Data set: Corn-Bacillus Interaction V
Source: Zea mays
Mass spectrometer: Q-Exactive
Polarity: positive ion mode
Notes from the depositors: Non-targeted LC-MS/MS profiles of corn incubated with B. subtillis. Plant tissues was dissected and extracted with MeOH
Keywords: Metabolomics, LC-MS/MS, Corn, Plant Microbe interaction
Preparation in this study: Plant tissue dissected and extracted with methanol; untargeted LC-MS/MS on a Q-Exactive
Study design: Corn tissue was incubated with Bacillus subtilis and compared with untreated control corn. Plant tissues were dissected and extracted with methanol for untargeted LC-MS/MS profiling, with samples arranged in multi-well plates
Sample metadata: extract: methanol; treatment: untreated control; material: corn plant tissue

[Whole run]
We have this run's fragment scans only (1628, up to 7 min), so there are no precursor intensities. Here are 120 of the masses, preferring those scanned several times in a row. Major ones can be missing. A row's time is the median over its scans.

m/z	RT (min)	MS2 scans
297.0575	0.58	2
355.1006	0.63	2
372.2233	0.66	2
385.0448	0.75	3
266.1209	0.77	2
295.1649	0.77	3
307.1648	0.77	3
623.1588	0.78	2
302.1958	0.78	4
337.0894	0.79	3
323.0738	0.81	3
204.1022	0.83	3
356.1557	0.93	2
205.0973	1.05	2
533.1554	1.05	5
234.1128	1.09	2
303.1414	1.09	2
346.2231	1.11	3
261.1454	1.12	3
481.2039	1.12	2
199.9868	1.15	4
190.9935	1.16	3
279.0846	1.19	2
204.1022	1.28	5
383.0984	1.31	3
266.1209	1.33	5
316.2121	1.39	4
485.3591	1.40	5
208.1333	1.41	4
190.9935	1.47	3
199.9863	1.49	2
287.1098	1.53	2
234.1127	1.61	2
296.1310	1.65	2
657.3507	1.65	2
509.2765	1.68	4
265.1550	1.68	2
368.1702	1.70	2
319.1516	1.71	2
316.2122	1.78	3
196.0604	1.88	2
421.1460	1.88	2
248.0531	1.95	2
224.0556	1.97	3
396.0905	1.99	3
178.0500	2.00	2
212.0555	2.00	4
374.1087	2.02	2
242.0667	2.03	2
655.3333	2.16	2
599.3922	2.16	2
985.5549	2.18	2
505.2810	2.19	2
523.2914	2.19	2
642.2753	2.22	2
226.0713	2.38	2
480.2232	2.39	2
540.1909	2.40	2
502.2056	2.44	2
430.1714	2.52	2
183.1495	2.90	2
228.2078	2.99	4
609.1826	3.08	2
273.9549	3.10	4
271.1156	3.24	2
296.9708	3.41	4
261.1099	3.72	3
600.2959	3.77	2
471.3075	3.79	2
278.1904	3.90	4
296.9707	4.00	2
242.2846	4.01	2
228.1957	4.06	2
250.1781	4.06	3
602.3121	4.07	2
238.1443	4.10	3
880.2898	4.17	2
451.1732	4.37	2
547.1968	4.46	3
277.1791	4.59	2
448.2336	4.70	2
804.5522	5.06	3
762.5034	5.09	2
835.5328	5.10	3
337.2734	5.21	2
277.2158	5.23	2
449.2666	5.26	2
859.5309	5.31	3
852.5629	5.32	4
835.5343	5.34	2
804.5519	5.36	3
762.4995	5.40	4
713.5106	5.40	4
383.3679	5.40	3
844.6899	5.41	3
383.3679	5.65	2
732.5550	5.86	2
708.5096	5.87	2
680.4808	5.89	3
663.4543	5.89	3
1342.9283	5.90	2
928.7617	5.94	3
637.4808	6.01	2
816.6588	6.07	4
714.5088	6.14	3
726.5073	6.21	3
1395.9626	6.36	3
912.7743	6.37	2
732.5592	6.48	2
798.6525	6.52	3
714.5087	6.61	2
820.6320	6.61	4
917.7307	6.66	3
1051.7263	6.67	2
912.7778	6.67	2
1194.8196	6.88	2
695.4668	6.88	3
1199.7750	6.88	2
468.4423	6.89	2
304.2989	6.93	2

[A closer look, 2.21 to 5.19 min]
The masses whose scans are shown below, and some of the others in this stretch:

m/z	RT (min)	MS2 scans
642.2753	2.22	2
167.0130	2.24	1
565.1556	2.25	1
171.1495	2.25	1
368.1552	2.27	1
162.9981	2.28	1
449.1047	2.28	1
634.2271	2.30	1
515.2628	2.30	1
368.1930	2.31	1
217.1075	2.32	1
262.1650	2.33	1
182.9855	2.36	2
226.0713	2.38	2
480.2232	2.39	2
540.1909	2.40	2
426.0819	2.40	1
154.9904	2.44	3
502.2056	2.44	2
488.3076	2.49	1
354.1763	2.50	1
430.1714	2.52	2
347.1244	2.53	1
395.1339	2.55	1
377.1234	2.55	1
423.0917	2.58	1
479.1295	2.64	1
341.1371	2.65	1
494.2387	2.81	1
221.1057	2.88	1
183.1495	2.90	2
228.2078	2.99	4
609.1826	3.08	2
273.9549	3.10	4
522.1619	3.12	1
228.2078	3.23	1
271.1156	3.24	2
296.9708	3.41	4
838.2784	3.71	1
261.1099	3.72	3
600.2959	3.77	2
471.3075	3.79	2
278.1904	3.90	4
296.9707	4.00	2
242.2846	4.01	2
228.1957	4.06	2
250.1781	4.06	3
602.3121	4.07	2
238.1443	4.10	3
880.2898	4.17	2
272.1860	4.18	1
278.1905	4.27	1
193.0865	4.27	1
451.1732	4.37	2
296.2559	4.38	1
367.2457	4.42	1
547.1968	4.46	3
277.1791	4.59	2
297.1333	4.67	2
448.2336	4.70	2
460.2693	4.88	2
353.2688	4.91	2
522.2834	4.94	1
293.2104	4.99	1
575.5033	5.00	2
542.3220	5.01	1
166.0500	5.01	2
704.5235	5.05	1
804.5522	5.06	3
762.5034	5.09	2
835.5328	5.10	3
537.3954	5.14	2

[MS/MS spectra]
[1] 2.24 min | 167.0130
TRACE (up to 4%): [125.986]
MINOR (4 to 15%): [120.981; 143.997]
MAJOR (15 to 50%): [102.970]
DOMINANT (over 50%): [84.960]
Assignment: Probably not a sample metabolite as such: calcium adduct ion, CaC5H7N2O2+.

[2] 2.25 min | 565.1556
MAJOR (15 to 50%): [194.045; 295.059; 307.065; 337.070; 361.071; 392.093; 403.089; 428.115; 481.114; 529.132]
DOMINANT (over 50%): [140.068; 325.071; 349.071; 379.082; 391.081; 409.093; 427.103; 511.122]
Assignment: The ion is C26H29O14+.

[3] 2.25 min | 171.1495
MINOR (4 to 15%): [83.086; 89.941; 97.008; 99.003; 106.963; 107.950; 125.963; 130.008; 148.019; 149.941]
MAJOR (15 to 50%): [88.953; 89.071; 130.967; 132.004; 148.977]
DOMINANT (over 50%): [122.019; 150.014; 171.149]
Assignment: Ion formula probably C9H19N2O+. This ion alone may not settle the call. Much of the strong signal is not assigned to this ion.

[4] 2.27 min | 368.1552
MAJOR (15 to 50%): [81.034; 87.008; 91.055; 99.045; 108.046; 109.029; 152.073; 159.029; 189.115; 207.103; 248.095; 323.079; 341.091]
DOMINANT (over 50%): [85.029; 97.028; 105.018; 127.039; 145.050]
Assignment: Likely formula C14H22O10 ([M+NH4]+, ion C14H26NO10+).
Fragment ions: 81.034: C5H5O+ | 85.029: C4H5O2+ | 87.008: C3H3O3+ | 91.055: C7H7+ | 97.028: C5H5O2+ | 99.045: C5H7O2+ | 105.018: C3H5O4+ | 109.029: C6H5O2+ | 127.039: C6H7O3+ | 145.050: C6H9O4+ | 159.029: C6H7O5+ | 189.115: C12H15NO+• | 207.103: C12H15O3+

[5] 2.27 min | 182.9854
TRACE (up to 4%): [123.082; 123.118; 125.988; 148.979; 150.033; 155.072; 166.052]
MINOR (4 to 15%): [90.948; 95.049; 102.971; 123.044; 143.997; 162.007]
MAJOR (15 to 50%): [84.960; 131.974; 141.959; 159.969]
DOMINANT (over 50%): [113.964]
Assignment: Likely inorganic or metal-containing ion.

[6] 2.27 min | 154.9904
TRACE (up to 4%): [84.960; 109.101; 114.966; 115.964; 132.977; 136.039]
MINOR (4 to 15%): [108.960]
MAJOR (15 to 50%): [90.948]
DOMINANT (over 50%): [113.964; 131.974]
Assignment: Likely inorganic or metal-containing ion.

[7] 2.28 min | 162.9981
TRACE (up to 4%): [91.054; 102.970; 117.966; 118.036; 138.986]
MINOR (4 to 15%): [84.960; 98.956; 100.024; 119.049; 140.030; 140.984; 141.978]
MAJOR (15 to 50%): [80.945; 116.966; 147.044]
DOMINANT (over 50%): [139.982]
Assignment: Likely inorganic or metal-containing ion.

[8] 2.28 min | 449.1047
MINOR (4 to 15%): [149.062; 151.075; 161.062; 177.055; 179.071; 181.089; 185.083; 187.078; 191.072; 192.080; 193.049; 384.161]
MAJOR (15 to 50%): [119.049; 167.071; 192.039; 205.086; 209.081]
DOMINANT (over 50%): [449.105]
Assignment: Unknown.

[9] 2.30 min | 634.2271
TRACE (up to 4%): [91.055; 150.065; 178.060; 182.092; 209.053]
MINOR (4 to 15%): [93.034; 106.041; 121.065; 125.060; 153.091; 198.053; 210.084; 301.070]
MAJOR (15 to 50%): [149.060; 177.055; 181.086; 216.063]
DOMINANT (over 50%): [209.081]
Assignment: By mass alone: 121.065 C8H9O+, 93.034 C6H5O+.

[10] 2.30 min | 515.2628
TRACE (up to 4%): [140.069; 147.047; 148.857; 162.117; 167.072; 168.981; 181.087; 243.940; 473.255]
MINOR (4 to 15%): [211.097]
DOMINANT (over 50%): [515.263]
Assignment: Tentatively O=C1C2c3cc(ccc3OC2c2ccc(O)cc2)C2CC(O)=NCCCN1CCCCNCCCN2 or a related isomer (C28H36N4O4, [M+Na]+). This ion alone may not settle the call.
Fragment ions: 167.072: C12H9N+• | 181.087: C10H13O3+ | 473.255: C28H33N4O3+ | 515.263: C28H36N4NaO4+ (precursor)

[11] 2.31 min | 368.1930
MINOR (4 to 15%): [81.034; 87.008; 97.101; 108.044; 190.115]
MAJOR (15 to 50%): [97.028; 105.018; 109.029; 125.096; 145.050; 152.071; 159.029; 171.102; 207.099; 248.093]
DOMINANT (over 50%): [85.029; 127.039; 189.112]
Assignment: Likely formula C15H26O9 ([M+NH4]+, ion C15H30NO9+).
Fragment ions: 81.034: C5H5O+ | 85.029: C4H5O2+ | 87.008: C3H3O3+ | 97.028: C5H5O2+ | 97.101: C7H13+ | 105.018: C3H5O4+ | 109.029: C6H5O2+ | 125.096: C8H13O+ | 127.039: C6H7O3+ | 145.050: C6H9O4+ | 152.071: C8H10NO2+ | 159.029: C6H7O5+ | 171.102: C9H15O3+ | 189.112: C9H17O4+

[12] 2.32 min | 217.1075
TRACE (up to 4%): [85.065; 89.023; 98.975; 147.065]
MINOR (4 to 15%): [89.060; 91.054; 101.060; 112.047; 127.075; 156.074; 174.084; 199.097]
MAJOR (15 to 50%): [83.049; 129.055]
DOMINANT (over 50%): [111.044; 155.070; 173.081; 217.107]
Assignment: [M+H]+ of C10H16O5; best candidate, uncertain: Lactone G (AA-DEG), O=C1CCCCC(=O)OCCOCCO1.
Fragment ions: 83.049: C5H7O+ | 89.060: C4H9O2+ | 91.054: C7H7+ | 101.060: C5H9O2+ | 111.044: C6H7O2+ | 127.075: C7H11O2+ (loss of C3H6O3) | 129.055: C6H9O3+ (loss of C4H8O2) | 155.070: C8H11O3+ (loss of C2H6O2) | 173.081: C8H13O4+ (loss of C2H4O) | 199.097: C10H15O4+ (loss of H2O) | 217.107: C10H17O5+ (precursor)
Ranked candidates for C10H16O5 [M+H]+: Lactone G (AA-DEG), O=C1CCCCC(=O)OCCOCCO1 63% | something else 37%

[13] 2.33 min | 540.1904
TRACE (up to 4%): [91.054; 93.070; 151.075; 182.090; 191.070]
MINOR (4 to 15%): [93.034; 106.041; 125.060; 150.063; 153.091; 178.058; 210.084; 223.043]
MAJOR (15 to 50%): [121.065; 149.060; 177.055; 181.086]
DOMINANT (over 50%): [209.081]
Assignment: By mass alone: 125.060 C7H9O2+, 93.034 C6H5O+.

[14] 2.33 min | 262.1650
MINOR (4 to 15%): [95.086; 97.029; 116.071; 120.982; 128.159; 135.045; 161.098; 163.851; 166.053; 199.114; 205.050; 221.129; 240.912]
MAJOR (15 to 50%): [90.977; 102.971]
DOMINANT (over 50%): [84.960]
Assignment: By mass alone: 116.071 C5H10NO2+, 95.086 C7H11+.

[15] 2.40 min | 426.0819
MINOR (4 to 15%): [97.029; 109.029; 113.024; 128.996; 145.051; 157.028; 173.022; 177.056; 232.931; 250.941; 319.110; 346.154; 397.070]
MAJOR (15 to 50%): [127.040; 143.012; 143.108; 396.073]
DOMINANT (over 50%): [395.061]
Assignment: By mass alone: 113.024 C5H5O3+, 109.029 C6H5O2+, 97.029 C5H5O2+.

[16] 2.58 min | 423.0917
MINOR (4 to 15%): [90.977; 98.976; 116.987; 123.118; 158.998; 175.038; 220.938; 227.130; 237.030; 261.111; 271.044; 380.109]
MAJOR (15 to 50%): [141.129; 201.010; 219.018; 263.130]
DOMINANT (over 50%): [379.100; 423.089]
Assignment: The ion is C17H20NaO11+. This ion alone may not settle the call.

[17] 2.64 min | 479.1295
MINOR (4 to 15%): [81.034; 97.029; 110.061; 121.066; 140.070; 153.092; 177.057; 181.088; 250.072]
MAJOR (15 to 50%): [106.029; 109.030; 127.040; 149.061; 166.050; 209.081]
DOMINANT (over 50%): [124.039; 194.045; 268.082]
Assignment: By mass alone: 124.039 C6H6NO2+, 121.066 C8H9O+, 110.061 C6H8NO+, 97.029 C5H5O2+, 81.034 C5H5O+.

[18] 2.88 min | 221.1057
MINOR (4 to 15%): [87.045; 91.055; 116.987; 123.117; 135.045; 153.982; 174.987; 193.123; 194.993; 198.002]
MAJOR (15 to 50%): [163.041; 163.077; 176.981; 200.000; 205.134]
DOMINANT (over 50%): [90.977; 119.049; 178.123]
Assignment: By mass alone: 91.055 C7H7+, 87.045 C4H7O2+.

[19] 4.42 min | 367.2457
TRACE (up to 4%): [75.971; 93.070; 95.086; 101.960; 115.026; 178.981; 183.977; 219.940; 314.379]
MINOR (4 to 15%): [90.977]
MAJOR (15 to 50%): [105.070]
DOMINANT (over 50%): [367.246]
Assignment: Tentatively the lipid FA 18:1;O3 methyl ester (C19H36O5, [M+Na]+). This ion alone may not settle the call.
Fragment ions: 93.070: C7H9+ | 95.086: C7H11+ | 105.070: C8H9+ | 367.246: C19H36NaO5+ (precursor)

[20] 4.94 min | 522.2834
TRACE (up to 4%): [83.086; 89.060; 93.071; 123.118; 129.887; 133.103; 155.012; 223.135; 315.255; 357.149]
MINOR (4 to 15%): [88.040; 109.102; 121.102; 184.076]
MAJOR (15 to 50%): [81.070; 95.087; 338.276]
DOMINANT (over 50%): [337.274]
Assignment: Likely the lipid LPS 18:2 (C24H44NO9P, [M+H]+).
Fragment ions: 81.070: C6H9+ | 88.040: C3H6NO2+ | 95.087: C7H11+ | 109.102: C8H13+ | 184.076: C12H10NO+ | 337.274: C21H37O3+

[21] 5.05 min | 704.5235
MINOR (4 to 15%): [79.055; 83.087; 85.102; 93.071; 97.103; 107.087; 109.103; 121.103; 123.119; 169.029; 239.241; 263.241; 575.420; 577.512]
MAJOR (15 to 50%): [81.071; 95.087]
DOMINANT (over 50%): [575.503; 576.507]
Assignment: The ion is C38H75NO8P+. A better scan would help confirm this.

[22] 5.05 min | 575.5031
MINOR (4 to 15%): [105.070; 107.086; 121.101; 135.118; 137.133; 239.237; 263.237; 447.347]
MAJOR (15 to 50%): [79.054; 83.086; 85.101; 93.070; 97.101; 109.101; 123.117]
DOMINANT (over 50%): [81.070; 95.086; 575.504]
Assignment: Ion formula probably C37H67O4+. A better scan would help confirm this.
Fragment ions: 79.054: C6H7+ | 81.070: C6H9+ | 83.086: C6H11+ | 85.101: C6H13+ | 93.070: C7H9+ | 95.086: C7H11+ | 97.101: C7H13+ | 105.070: C8H9+ | 107.086: C8H11+ | 109.101: C8H13+ | 121.101: C9H13+ | 123.117: C9H15+ | 137.133: C10H17+ | 239.237: C16H31O+ | 263.237: C18H31O+ | 447.347: C28H47O4+ | 575.504: C37H67O4+ (precursor)

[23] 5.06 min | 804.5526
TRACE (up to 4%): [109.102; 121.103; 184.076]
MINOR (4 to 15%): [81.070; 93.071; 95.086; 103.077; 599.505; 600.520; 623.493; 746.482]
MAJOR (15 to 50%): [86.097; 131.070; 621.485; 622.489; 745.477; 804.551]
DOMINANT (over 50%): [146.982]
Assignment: Tentatively the lipid PC 36:4 (C44H80NO8P, [M+Na]+).
Fragment ions: 81.070: C6H9+ | 86.097: C5H12N+ | 93.071: C7H9+ | 95.086: C7H11+ | 131.070: C6H11O3+ | 146.982: C2H5NaO4P+ | 599.505: C39H67O4+ | 745.477: C41H71NaO8P+ (loss of C3H9N) | 804.551: C44H80NNaO8P+ (precursor)

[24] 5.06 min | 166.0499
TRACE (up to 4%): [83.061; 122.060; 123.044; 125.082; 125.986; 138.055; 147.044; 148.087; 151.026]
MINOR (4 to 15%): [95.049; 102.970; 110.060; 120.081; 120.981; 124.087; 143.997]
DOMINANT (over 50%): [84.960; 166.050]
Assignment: The ion is C8H8NO3+. A better scan would help confirm this.

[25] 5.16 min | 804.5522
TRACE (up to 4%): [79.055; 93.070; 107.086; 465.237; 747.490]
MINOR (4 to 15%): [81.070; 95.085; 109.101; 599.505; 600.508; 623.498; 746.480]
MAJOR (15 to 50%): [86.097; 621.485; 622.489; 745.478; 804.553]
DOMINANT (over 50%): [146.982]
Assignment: Tentatively the lipid PC 36:4 (C44H80NO8P, [M+Na]+).
Fragment ions: 81.070: C6H9+ | 86.097: C5H12N+ | 95.085: C7H11+ | 109.101: C8H13+ | 146.982: C2H5NaO4P+ | 599.505: C39H67O4+ | 745.478: C41H71NaO8P+ (loss of C3H9N) | 804.553: C44H80NNaO8P+ (precursor)

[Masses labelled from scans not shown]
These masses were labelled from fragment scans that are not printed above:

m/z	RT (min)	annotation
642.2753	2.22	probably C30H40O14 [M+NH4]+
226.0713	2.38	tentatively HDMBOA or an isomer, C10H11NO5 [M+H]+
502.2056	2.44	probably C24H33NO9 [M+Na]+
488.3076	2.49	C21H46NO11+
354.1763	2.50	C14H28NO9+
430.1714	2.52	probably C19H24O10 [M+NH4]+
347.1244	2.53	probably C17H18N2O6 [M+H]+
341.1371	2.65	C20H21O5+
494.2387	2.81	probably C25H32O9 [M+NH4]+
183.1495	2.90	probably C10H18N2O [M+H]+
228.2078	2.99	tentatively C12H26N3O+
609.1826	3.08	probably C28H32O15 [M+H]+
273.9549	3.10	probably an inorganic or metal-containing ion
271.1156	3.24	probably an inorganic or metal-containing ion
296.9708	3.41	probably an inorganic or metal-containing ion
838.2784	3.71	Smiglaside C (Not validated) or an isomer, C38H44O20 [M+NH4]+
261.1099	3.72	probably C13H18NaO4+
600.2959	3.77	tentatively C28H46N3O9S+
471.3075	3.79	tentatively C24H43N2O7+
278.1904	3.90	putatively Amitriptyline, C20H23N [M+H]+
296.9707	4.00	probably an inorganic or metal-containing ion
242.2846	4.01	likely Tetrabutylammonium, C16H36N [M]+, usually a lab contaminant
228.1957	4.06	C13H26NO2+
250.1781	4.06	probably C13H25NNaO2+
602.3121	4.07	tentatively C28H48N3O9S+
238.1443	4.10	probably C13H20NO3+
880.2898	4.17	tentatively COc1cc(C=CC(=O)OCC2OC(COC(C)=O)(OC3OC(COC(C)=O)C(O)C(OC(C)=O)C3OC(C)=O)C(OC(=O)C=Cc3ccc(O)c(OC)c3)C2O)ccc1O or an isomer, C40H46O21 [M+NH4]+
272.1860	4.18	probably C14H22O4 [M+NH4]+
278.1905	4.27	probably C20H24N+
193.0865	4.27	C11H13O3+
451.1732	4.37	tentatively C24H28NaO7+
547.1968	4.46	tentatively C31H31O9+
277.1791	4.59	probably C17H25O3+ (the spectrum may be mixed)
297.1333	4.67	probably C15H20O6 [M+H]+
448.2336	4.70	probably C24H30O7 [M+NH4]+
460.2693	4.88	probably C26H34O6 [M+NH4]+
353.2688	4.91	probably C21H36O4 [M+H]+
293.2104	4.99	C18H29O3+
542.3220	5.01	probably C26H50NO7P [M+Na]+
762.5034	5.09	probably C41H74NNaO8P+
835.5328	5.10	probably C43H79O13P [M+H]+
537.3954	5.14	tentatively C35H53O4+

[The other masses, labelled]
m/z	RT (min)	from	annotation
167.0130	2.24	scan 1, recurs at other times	probably a calcium adduct ion (perhaps background, or a peak's tail)
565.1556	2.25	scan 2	probably C26H29O14+
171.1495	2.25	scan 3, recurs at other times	tentatively C9H19N2O+ (the spectrum may be mixed) (perhaps background, or a peak's tail)
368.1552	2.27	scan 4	probably C14H22O10 [M+NH4]+
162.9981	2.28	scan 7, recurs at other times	probably an inorganic or metal-containing ion (perhaps background, or a peak's tail)
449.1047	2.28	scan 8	not assigned
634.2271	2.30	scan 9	not assigned
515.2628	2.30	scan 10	tentatively O=C1C2c3cc(ccc3OC2c2ccc(O)cc2)C2CC(O)=NCCCN1CCCCNCCCN2 or an isomer, C28H36N4O4 [M+Na]+
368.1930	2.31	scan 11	probably C15H26O9 [M+NH4]+
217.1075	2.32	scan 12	tentatively Lactone G (AA-DEG), C10H16O5 [M+H]+, usually a lab contaminant
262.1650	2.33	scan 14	not assigned
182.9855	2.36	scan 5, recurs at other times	probably an inorganic or metal-containing ion (perhaps background, or a peak's tail)
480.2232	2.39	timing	probably [M+H]+ of the molecule that gives 502.2056 (C24H33NO9)
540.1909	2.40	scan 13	not assigned
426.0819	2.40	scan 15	not assigned
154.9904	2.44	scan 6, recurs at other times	probably an inorganic or metal-containing ion (perhaps background, or a peak's tail)
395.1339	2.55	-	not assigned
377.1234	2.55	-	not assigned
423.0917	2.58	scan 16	probably C17H20NaO11+
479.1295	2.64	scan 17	not assigned
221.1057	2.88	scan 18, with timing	probably [M+K]+ of the molecule that gives 183.1495 (C10H18N2O)
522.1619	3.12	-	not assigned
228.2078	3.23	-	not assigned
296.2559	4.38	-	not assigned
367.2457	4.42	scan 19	tentatively FA 18:1;O3 methyl ester, C19H36O5 [M+Na]+
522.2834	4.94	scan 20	likely LPS 18:2, C24H44NO9P [M+H]+
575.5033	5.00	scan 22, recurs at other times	tentatively C37H67O4+ (perhaps background, or a peak's tail)
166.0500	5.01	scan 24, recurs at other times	probably C8H8NO3+ (perhaps background, or a peak's tail)
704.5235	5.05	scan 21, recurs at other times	probably C38H75NO8P+ (perhaps background, or a peak's tail)
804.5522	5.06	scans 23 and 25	tentatively PC 36:4, C44H80NO8P [M+Na]+

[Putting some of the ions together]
- At 2.44 min, 2 masses probably come from one molecule, C24H33NO9: 502.2056 [M+Na]+ and 480.2232 [M+H]+.
- At 2.90 min, 2 masses probably come from one molecule, C10H18N2O: 183.1495 [M+H]+ and 221.1057 [M+K]+.